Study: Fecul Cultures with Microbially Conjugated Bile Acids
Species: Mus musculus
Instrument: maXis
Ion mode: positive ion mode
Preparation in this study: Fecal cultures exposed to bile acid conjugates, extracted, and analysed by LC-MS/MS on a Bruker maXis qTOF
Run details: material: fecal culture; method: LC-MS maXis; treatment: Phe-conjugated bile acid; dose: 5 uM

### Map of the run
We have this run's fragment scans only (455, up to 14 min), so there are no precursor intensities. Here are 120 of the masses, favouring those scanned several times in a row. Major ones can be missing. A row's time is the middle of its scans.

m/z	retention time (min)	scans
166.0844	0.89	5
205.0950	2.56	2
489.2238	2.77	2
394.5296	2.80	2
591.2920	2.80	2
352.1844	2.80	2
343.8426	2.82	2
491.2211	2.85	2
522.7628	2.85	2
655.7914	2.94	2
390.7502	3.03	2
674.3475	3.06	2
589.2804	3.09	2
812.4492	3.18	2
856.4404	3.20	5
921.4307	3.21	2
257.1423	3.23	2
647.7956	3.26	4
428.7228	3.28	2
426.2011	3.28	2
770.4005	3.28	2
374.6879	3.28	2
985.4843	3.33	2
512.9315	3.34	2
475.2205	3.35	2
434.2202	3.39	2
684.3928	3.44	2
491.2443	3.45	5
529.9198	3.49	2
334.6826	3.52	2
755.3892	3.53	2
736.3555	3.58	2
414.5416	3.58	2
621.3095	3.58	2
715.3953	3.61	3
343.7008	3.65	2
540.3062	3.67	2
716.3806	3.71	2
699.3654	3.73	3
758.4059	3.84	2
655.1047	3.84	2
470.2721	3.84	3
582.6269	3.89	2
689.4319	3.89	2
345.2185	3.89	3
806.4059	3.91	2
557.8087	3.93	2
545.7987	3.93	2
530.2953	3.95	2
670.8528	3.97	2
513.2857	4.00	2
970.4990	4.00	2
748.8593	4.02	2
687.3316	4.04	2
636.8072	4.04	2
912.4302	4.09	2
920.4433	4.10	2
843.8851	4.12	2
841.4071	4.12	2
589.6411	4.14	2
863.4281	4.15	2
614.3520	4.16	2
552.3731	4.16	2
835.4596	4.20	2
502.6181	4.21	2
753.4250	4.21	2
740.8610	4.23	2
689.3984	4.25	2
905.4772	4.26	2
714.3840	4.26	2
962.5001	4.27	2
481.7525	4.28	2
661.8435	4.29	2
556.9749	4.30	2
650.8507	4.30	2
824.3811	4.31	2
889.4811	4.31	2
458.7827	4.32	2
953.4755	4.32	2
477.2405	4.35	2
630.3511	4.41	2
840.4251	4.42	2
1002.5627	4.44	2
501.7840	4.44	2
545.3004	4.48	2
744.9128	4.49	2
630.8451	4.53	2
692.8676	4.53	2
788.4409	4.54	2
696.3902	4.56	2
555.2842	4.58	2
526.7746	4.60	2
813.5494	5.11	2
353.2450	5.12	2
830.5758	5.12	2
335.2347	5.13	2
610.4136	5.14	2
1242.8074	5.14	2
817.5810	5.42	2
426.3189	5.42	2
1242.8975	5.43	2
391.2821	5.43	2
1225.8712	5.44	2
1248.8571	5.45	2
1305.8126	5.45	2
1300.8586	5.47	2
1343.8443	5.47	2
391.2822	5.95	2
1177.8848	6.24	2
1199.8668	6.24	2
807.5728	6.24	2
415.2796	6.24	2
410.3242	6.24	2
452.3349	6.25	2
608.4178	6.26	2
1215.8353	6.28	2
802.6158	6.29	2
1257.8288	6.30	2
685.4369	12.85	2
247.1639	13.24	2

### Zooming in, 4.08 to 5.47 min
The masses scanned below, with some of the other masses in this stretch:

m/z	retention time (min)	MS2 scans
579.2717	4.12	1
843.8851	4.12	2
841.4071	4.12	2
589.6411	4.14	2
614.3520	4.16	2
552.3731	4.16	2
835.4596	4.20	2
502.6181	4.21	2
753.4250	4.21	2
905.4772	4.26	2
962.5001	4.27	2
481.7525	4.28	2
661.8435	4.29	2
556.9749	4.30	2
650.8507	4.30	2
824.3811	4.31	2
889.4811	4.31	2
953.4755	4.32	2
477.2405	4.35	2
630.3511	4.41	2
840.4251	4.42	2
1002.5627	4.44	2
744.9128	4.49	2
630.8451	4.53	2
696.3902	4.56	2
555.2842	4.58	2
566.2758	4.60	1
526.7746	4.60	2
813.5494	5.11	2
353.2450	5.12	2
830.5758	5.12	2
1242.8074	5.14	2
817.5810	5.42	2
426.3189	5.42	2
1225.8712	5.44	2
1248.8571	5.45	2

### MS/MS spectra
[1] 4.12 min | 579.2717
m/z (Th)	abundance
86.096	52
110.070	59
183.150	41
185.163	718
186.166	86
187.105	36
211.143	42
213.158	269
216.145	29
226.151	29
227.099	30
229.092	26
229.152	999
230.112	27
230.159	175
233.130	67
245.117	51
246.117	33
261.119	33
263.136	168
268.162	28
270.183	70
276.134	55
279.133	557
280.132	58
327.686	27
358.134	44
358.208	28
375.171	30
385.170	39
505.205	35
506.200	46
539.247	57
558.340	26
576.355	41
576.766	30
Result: Fragments with one fitting formula: 110.070 C5H8N3+, 86.096 C5H12N+.

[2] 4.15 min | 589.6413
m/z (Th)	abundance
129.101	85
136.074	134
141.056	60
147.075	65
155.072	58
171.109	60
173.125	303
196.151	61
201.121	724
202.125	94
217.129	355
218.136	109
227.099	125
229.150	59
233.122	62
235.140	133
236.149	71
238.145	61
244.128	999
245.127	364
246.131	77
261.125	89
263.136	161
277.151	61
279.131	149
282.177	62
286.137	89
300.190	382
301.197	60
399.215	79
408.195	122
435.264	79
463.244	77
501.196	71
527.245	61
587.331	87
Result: Fragments with one fitting formula: 147.075 C5H11N2O3+, 129.101 C6H13N2O+.

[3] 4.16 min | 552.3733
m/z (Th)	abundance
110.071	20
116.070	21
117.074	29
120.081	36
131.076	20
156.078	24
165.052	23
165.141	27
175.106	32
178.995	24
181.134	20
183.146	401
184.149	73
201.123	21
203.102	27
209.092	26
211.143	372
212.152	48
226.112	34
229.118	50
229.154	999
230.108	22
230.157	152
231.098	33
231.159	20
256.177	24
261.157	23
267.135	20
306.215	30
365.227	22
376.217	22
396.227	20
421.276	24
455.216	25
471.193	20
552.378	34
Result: Best ion formula, uncertain: C28H50N5O6+. (p = 0.81)

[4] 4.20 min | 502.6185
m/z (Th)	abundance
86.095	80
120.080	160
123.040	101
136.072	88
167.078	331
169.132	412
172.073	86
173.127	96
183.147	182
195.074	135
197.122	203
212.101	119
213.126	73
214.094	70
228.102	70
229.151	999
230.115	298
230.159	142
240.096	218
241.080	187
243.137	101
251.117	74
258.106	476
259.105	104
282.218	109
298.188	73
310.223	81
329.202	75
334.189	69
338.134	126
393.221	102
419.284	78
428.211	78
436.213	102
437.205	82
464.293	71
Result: Fragments with one fitting formula: 169.132 C9H17N2O+, 120.080 C8H10N+.

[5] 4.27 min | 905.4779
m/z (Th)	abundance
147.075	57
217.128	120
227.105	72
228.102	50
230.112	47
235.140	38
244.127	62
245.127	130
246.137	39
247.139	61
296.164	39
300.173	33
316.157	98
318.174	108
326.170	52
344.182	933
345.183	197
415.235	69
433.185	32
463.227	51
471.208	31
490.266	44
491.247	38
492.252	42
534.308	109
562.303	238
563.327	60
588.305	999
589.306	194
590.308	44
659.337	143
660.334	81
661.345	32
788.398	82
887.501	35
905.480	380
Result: [M+H]+ of C46H64N8O11; a weak lead is CC(NC(=O)C(NC(=O)C(N)Cc1ccccc1)C(C)C)C(=O)N1CCCC1C(=O)NC(Cc1ccccc1)C(=O)N1CCCC1C(=O)NC(CCC(=O)O)C(=O)NC(C(=O)O)C(C)C or something close to it. (p = 0.63) Likely class: Carboxylic acids and derivatives.

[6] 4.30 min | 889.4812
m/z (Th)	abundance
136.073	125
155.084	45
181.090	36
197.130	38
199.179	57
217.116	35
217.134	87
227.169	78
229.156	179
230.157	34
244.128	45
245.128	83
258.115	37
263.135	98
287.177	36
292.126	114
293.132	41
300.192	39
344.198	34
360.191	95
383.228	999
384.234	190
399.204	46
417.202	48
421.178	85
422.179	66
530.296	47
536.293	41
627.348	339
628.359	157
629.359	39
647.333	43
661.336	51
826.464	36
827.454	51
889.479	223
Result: Ion C46H65N8O10+, likely [M+H]+ of C46H64N8O10; structure open. (p = 0.73).
Ranked candidates for C46H64N8O10 [M+H]+: CCC(C)C(NC(=O)C1CCCN1C(=O)CNC(=O)C1CCCN1C(=O)C(Cc1ccccc1)NC(=O)C1CCCN1C(=O)C(Cc1ccc(O)cc1)NC(=O)C(N)C(C)C)C(=O)O, p=0.17; other, p=0.83

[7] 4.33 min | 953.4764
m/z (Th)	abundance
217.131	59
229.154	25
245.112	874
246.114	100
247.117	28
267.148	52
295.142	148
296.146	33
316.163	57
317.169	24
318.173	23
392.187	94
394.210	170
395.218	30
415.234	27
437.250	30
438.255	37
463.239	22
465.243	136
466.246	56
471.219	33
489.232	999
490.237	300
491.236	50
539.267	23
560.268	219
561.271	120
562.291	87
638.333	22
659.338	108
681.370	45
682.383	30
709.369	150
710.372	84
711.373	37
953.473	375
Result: Best ion formula, uncertain: C50H65N8O11+. (p = 0.66).
Ranked candidates for C50H64N8O11 [M+H]+: CC(NC(=O)C(NC(=O)C(Cc1ccccc1)NC(=O)C(N)Cc1ccccc1)C(C)C)C(=O)N1CCCC1C(=O)NC(Cc1ccccc1)C(=O)N1CCCC1C(=O)NC(CCC(=O)O)C(=O)O (in silico), p=0.12; other, p=0.88

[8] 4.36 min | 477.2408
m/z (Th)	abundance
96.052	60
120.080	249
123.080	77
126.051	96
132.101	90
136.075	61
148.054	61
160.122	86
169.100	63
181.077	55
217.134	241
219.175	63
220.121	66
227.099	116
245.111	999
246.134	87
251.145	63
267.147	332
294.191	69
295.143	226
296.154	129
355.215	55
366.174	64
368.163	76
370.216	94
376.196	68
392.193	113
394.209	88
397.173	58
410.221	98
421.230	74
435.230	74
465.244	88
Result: Fragments with one fitting formula: 169.100 C13H13+, 132.101 C6H14NO2+, 123.080 C8H11O+, 120.080 C8H10N+.

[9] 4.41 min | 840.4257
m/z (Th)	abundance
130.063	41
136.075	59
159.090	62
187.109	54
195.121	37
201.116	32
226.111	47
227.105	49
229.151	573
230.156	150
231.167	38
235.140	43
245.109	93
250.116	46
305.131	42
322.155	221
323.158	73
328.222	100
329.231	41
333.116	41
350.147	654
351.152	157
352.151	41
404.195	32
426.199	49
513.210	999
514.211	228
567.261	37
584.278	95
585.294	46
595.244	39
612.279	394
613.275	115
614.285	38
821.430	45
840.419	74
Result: Fragments with one fitting formula: 159.090 C10H11N2+, 136.075 C8H10NO+.

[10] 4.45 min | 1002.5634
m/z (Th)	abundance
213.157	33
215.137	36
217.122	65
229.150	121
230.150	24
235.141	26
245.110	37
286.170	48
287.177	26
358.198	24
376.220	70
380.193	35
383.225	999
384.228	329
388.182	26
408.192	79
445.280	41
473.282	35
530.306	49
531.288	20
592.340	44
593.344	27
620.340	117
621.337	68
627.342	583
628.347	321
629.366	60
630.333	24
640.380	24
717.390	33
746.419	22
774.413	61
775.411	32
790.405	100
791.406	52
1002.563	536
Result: Ion C52H76N9O11+, likely [M+H]+ of C52H75N9O11; structure open. (p = 0.85)

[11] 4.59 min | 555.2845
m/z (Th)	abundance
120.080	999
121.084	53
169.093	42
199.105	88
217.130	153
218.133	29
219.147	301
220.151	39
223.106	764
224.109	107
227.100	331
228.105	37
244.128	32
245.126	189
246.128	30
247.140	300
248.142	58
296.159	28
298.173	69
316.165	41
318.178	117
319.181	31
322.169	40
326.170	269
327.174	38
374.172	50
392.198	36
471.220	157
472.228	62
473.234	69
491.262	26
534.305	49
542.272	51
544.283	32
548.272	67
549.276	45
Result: Fragments with one fitting formula: 120.080 C8H10N+. Formula candidates: C22H43N4O12+ 0.12.

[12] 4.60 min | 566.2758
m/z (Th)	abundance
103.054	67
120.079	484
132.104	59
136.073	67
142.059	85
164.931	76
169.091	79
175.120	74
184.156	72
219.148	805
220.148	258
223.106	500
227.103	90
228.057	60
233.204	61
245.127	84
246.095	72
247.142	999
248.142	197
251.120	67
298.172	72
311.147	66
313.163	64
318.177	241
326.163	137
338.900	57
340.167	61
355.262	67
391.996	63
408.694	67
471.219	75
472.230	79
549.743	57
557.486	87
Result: Fragments with one fitting formula: 142.059 C5H8N3O2+, 103.054 C8H7+.

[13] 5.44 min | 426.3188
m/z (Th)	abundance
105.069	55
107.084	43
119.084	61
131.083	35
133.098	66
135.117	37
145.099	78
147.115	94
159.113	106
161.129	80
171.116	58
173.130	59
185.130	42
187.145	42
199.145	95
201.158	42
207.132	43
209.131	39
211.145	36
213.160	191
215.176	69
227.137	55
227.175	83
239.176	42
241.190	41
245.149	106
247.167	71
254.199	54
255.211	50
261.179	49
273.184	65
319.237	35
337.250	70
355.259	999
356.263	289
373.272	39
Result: [M+NH4]+, C24H40O5, CC(CCC(=O)O)C1CCC2C3C(O)CC4CC(O)CCC4(C)C3CC(O)C12C, cholic acid [level 2] No standard was run, so an isomer is possible. (Steroids and steroid derivatives)

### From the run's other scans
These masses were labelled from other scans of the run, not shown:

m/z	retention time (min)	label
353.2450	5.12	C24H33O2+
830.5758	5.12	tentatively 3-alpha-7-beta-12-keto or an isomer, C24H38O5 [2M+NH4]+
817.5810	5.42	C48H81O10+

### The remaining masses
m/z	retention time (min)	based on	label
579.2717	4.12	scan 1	not assigned
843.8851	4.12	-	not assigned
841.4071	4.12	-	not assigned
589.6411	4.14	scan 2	not assigned
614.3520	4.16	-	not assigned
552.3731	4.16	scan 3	tentatively C28H50N5O6+
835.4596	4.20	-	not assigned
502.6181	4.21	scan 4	not assigned
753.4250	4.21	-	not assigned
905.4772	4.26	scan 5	tentatively CC(NC(=O)C(NC(=O)C(N)Cc1ccccc1)C(C)C)C(=O)N1CCCC1C(=O)NC(Cc1ccccc1)C(=O)N1CCCC1C(=O)NC(CCC(=O)O)C(=O)NC(C(=O)O)C(C)C or an isomer, C46H64N8O11 [M+H]+
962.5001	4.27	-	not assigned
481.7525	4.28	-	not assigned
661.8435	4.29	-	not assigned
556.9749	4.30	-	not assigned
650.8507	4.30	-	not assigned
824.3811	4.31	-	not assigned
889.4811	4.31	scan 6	probably C46H64N8O10 [M+H]+
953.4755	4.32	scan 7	tentatively C50H65N8O11+
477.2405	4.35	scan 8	not assigned
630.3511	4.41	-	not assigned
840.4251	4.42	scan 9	not assigned
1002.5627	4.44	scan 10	probably C52H75N9O11 [M+H]+
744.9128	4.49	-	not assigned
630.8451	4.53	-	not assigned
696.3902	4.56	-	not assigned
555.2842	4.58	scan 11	not assigned
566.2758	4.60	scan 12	not assigned
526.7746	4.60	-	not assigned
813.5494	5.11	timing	probably [2M+H]+ of the molecule that gives 830.5758 (tentatively 3-alpha-7-beta-12-keto or an isomer)
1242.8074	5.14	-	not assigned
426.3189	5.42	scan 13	putatively cholic acid, C24H40O5 [M+NH4]+
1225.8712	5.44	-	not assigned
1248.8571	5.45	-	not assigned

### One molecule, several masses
- At 5.12 min, 2 masses probably come from one molecule, tentatively 3-alpha-7-beta-12-keto or an isomer (C24H38O5): 830.5758 [2M+NH4]+ and 813.5494 [2M+H]+.